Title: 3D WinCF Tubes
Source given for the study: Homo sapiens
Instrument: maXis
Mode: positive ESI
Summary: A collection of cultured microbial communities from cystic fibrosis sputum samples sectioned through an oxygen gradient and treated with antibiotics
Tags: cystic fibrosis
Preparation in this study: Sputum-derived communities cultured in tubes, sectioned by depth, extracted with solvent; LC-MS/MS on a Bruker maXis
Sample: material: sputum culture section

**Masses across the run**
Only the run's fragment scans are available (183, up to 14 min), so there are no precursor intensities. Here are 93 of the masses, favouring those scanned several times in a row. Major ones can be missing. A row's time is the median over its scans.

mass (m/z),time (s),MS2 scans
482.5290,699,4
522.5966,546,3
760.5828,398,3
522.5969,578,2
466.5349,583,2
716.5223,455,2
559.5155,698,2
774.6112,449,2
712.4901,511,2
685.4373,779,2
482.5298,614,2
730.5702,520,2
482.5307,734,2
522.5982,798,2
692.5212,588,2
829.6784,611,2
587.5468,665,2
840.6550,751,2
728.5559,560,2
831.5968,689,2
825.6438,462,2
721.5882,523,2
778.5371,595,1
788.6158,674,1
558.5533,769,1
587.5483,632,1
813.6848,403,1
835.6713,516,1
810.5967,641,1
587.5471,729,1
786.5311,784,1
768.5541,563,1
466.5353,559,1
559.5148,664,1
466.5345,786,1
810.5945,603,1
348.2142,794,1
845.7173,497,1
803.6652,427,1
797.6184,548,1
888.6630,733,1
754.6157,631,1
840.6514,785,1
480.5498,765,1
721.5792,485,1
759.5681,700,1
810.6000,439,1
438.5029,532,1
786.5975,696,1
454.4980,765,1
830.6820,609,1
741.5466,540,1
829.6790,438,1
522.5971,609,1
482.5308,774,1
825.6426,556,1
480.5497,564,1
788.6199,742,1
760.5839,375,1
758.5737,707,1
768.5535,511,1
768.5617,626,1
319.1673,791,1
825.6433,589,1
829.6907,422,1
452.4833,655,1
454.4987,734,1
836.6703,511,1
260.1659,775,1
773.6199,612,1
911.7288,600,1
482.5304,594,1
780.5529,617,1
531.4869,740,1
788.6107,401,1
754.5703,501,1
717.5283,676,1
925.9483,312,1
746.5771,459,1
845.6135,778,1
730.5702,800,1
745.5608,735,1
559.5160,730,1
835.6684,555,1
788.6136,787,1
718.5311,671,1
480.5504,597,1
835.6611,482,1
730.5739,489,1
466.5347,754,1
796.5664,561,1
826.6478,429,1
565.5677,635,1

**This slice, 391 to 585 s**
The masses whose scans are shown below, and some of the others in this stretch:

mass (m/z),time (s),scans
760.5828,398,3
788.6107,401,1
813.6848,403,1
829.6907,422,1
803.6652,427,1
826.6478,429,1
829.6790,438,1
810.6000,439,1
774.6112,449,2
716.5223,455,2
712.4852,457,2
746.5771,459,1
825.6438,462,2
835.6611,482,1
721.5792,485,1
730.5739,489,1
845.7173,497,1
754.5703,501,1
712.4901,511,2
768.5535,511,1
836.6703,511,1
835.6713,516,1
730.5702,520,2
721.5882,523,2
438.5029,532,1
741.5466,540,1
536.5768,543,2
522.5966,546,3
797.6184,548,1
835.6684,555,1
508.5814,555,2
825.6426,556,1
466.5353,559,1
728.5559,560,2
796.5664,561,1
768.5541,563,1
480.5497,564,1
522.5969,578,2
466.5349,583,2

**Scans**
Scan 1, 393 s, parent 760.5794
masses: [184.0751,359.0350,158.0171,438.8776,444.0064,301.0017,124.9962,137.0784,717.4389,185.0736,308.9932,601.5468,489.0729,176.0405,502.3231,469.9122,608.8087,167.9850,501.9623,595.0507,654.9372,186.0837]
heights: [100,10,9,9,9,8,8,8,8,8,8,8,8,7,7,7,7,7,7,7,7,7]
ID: C42H83NO8P+; most likely C42H82NO8P as [M+H]+. No structure assigned. Likely class: Glycerophospholipids.
Assigned peaks: 502.3231 C26H49NO6P+

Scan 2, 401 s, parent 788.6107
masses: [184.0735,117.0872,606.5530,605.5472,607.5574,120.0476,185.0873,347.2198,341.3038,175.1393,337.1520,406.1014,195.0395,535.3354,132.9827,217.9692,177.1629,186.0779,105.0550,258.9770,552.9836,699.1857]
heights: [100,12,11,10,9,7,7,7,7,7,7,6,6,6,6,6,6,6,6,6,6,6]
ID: Tentatively the lipid PC 36:1 (C44H86NO8P, [M+H]+).
Assigned peaks: 105.0550 C4H9O3+; 177.1629 C13H21+; 195.0395 C6H12O5P+; 341.3038 C21H41O3+; 347.2198 C21H31O4+; 535.3354 C27H52O8P+; 605.5472 C39H73O4+ (loss of C5H14NO4P); 606.5530 C35H77NO4P+ (loss of C9H10O4)

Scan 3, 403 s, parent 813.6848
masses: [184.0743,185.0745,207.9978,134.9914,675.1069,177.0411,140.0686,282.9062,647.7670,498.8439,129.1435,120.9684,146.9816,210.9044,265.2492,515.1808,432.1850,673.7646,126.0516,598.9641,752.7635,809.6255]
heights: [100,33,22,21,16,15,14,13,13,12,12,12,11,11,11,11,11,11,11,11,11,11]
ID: Tentative composition C47H94N2O6P+. Much of the strong signal is not assigned to this ion.

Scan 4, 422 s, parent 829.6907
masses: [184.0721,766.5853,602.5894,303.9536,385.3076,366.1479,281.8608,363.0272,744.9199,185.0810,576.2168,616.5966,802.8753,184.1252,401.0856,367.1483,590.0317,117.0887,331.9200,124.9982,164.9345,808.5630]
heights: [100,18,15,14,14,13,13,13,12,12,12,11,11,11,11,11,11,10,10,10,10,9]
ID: Tentatively the lipid PC O-40:2 (C48H94NO7P, [M+H]+). What was isolated is the M+1 isotope of that ion.

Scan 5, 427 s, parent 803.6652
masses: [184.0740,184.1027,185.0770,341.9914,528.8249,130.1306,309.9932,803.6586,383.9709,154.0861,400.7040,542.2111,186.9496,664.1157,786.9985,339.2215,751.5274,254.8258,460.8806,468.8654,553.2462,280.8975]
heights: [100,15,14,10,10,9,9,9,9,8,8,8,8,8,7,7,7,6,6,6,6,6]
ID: Tentative composition C45H92N2O7P+.
Assigned peaks: 154.0861 C8H12NO2+; 803.6586 C45H92N2O7P+ precursor

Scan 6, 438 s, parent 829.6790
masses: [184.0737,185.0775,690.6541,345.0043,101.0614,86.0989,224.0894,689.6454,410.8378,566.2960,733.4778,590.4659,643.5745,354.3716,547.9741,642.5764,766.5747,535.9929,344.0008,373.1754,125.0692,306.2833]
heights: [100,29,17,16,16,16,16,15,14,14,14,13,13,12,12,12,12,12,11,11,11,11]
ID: Tentative composition C47H94N2O7P+.

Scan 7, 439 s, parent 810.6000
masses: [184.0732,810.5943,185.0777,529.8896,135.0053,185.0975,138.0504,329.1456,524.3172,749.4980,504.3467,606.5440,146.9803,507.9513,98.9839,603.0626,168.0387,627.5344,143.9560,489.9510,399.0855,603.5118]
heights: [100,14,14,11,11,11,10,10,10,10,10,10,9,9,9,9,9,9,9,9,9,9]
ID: Likely the lipid PC 38:4 (C46H84NO8P, [M+H]+).
Assigned peaks: 98.9839 H4O4P+; 504.3467 C26H51NO6P+; 603.5118 C35H72O5P+; 606.5440 C38H72NO4+; 627.5344 C41H71O4+ (loss of C5H14NO4P); 810.5943 C46H85NO8P+ precursor

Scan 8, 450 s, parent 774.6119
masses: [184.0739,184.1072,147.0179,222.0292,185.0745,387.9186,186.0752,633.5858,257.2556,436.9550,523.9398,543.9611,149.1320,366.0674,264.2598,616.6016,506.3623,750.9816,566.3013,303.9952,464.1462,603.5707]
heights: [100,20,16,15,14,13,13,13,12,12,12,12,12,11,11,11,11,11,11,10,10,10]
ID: Tentative composition C42H85N3O7P+. This ion alone may not settle the call.
Assigned peaks: 149.1320 C11H17+; 184.1072 C8H14N3O2+; 186.0752 C8H12NO4+; 257.2556 C15H33N2O+; 506.3623 C26H53NO6P+

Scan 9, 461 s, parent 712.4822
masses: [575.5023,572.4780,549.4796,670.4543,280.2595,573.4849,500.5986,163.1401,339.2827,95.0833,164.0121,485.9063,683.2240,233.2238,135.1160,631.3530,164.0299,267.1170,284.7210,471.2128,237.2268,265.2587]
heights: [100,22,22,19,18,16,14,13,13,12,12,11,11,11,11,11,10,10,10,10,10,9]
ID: Candidate ion formulas, none certain: C37H72NNaO8P+ 0.16.

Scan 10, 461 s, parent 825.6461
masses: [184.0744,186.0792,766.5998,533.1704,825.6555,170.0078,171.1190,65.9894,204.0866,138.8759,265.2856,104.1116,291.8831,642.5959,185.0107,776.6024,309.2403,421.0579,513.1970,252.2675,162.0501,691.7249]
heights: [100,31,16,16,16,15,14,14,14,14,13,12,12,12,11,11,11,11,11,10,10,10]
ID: Tentative composition C47H90N2O7P+.

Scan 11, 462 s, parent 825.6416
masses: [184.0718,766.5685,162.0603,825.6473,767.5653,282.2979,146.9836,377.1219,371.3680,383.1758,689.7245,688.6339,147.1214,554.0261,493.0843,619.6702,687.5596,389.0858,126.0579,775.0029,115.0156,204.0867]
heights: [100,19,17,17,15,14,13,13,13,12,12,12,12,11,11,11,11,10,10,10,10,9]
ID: Tentative composition C47H90N2O7P+.
Assigned peaks: 115.0156 CH8O4P+; 146.9836 C4H4O4P+; 371.3680 C27H47+; 619.6702 C43H87O+; 688.6339 C41H87NO4P+ (loss of C6H3NO3); 766.5685 C44H81NO7P+ (loss of C3H9N); 767.5653 C43H80N2O7P+ (loss of C4H10); 825.6473 C47H90N2O7P+ precursor

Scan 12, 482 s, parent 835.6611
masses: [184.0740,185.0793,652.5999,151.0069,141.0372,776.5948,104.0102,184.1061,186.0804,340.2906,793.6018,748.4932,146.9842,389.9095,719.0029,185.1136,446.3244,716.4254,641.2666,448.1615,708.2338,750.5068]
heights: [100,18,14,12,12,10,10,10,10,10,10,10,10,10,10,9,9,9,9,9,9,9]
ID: Tentative composition C47H93N2NaO6P+. This ion alone may not settle the call.
Assigned peaks: 104.0102 C4H3NNaO+; 146.9842 C4H4O4P+; 185.1136 C8H18NaO3+; 776.5948 C44H84NNaO6P+ (loss of C3H9N)

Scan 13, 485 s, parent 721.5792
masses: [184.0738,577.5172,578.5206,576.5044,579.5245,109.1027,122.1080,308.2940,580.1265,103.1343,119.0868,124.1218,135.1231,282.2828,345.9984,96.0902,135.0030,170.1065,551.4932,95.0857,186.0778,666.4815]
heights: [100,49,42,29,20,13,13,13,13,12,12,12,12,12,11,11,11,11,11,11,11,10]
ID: Small ions: 95.0857 C7H11+.

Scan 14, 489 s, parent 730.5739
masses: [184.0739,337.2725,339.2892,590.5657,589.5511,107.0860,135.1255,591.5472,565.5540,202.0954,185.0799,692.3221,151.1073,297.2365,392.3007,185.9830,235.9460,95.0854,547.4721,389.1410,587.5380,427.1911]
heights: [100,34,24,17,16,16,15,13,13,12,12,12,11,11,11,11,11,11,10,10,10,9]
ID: Tentative composition C41H81NO7P+. Likely class: Glycerophospholipids.
Assigned peaks: 95.0854 C7H11+; 107.0860 C8H11+; 337.2725 C21H37O3+; 339.2892 C21H39O3+; 547.4721 C35H63O4+; 565.5540 C37H73O3+ (loss of C4H8NO4P); 587.5380 C39H71O3+; 589.5511 C39H73O3+ (loss of C2H8NO4P); 590.5657 C35H77NO3P+ (loss of C6H4O4); 591.5472 C35H76O4P+ (loss of C6H5NO3)

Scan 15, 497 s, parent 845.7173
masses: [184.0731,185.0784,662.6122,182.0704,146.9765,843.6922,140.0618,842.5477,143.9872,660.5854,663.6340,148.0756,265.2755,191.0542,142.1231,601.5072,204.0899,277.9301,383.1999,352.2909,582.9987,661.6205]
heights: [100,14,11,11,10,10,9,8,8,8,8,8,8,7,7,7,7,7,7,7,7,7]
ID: Tentatively the lipid PC O-40:2 (C48H94NO7P, [M+NH4]+). This scan alone may not settle the call.
Assigned peaks: 142.1231 C8H16NO+; 148.0756 C9H10NO+; 601.5072 C34H70N2O4P+

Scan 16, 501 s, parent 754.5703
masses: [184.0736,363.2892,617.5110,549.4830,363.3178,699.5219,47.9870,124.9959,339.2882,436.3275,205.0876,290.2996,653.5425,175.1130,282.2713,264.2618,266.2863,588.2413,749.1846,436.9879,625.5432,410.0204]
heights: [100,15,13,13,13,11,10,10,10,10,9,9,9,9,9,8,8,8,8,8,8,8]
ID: Tentative composition C43H81NO7P+.
Assigned peaks: 339.2882 C21H39O3+; 363.2892 C23H39O3+; 549.4830 C35H65O4+

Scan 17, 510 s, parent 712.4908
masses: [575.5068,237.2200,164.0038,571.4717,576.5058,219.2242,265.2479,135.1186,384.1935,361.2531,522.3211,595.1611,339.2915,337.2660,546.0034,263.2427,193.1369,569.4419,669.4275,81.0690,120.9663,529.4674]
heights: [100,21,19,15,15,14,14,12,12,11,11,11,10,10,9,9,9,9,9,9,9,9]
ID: Tentative composition C39H71NO8P+. This scan alone may not settle the call.

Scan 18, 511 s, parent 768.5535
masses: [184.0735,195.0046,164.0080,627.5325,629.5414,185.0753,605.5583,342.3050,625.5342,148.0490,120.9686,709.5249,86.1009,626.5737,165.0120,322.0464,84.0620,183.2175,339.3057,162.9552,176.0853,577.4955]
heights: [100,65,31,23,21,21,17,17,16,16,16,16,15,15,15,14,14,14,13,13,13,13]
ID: Tentative composition C43H79NO8P+. Likely class: Glycerophospholipids.
Assigned peaks: 120.9686 C2H2O4P+; 195.0046 C5H8O6P+; 339.3057 C25H39+; 627.5325 C41H71O4+ (loss of C2H8NO4P)

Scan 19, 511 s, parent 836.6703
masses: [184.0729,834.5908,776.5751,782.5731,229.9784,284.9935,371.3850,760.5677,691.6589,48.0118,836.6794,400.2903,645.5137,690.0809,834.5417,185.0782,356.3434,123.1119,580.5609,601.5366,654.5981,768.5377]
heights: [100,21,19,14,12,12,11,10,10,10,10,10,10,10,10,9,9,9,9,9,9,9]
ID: Tentative composition C49H92N2O6P+. What was isolated is the M+1 isotope of that ion.

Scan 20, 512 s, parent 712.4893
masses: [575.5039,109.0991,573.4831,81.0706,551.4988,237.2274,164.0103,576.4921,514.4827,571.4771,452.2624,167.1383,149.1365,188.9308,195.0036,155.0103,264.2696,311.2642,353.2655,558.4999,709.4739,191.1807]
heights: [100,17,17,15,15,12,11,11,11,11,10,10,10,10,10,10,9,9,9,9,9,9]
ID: Tentative composition C39H71NO8P+. This scan alone may not settle the call.
Assigned peaks: 81.0706 C6H9+; 155.0103 C3H8O5P+; 164.0103 C4H7NO4P+; 195.0036 C5H8O6P+; 264.2696 C18H34N+; 353.2655 C21H37O4+; 514.4827 C31H64NO4+ (loss of C8H7O4P); 551.4988 C35H67O4+ (loss of C4H4NO4P); 573.4831 C37H65O4+ (loss of C2H6NO4P); 575.5039 C37H67O4+ (loss of C2H4NO4P)

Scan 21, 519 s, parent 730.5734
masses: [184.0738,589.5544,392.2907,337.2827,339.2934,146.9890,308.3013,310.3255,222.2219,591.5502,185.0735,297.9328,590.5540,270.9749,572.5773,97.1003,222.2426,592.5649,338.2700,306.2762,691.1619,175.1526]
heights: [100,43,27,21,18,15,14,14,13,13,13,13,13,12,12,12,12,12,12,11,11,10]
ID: Tentative composition C41H81NO7P+. Likely class: Glycerophospholipids.
Assigned peaks: 97.1003 C7H13+; 222.2219 C15H28N+; 306.2762 C20H36NO+; 337.2827 C18H42O3P+; 338.2700 C20H36NO3+; 572.5773 C39H74NO+ (loss of C2H7O6P); 589.5544 C39H73O3+ (loss of C2H8NO4P); 592.5649 C38H74NO3+ (loss of C3H7O4P)

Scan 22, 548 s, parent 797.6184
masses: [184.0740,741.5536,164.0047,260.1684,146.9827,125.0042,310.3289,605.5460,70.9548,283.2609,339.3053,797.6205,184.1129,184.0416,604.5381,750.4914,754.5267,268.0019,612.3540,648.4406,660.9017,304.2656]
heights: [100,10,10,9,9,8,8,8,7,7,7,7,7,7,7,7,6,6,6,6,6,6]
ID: C45H86N2O7P+; most likely C45H85N2O7P as [M+H]+. No structure assigned.
Assigned peaks: 146.9827 C4H4O4P+; 184.1129 C13H14N+; 283.2609 C18H35O2+; 339.3053 C25H39+; 741.5536 C41H78N2O7P+ (loss of C4H8)

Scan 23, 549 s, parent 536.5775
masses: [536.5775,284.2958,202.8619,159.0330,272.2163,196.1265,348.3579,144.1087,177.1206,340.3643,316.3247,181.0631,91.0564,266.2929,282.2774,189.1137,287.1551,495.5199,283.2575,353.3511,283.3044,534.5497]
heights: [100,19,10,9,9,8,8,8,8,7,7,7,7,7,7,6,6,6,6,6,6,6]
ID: Tentative composition C36H74NO+. This scan alone may not settle the call.

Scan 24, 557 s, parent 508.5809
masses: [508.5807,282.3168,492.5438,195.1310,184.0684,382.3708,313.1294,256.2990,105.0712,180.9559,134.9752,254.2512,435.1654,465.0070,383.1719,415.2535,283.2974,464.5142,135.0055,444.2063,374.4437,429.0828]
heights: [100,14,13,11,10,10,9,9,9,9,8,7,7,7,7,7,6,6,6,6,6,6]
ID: Tentative composition C35H74N+.

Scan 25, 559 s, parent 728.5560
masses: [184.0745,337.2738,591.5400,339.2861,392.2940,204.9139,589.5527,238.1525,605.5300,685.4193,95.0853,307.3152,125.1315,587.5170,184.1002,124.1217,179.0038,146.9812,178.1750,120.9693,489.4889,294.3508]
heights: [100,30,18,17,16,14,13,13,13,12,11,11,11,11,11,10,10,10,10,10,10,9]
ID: Tentatively the lipid PE O-36:3 (C41H78NO7P, [M+H]+). This scan alone may not settle the call.
Assigned peaks: 95.0853 C7H11+; 120.9693 C2H2O4P+; 125.1315 C9H17+; 337.2738 C21H37O3+; 339.2861 C21H39O3+; 589.5527 C39H73O3+ (loss of C2H6NO4P)

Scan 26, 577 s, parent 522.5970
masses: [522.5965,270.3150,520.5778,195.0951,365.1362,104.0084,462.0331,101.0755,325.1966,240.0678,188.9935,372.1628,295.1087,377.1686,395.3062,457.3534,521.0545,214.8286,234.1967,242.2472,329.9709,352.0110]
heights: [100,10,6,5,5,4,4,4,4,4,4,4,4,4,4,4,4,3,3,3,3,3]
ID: Tentative composition C36H76N+.

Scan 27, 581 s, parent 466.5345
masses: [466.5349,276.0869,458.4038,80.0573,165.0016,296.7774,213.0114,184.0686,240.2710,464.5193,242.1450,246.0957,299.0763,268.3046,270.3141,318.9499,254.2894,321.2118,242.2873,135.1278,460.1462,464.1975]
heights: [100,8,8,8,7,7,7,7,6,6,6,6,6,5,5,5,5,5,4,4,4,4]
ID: Tentative composition C32H68N+. This scan alone may not settle the call.

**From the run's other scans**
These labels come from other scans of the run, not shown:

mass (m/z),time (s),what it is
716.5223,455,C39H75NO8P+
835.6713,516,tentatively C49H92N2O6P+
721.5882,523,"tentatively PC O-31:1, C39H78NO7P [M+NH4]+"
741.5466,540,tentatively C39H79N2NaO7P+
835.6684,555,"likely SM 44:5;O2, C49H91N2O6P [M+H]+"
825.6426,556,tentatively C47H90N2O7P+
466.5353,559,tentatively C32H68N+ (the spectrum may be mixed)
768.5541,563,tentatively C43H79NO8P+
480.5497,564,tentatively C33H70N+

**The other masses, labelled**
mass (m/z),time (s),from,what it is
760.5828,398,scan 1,probably C42H82NO8P [M+H]+
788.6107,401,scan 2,"tentatively PC 36:1, C44H86NO8P [M+H]+"
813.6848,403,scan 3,tentatively C47H94N2O6P+ (the spectrum may be mixed)
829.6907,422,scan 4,perhaps an isotope peak of C48H95NO7P+
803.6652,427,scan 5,tentatively C45H92N2O7P+
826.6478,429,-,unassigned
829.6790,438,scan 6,tentatively C47H94N2O7P+
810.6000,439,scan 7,"likely PC 38:4, C46H84NO8P [M+H]+"
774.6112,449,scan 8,tentatively C42H85N3O7P+
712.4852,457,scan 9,unassigned
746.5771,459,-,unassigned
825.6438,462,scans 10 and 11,tentatively C47H90N2O7P+
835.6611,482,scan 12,tentatively C47H93N2NaO6P+
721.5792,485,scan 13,unassigned
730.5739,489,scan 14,tentatively C41H81NO7P+
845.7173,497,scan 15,"tentatively PC O-40:2, C48H94NO7P [M+NH4]+"
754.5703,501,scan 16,tentatively C43H81NO7P+
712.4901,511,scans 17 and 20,tentatively C39H71NO8P+
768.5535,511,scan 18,tentatively C43H79NO8P+
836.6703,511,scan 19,perhaps an isotope peak of C49H92N2O6P+
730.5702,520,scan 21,tentatively C41H81NO7P+
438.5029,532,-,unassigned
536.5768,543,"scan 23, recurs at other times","tentatively C36H74NO+ (perhaps background, or a peak's tail)"
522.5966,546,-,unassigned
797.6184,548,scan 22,probably C45H85N2O7P [M+H]+
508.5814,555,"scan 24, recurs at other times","tentatively C35H74N+ (perhaps background, or a peak's tail)"
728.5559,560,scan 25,"tentatively PE O-36:3, C41H78NO7P [M+H]+"
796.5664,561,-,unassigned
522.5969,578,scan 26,tentatively C36H76N+
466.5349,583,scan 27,tentatively C32H68N+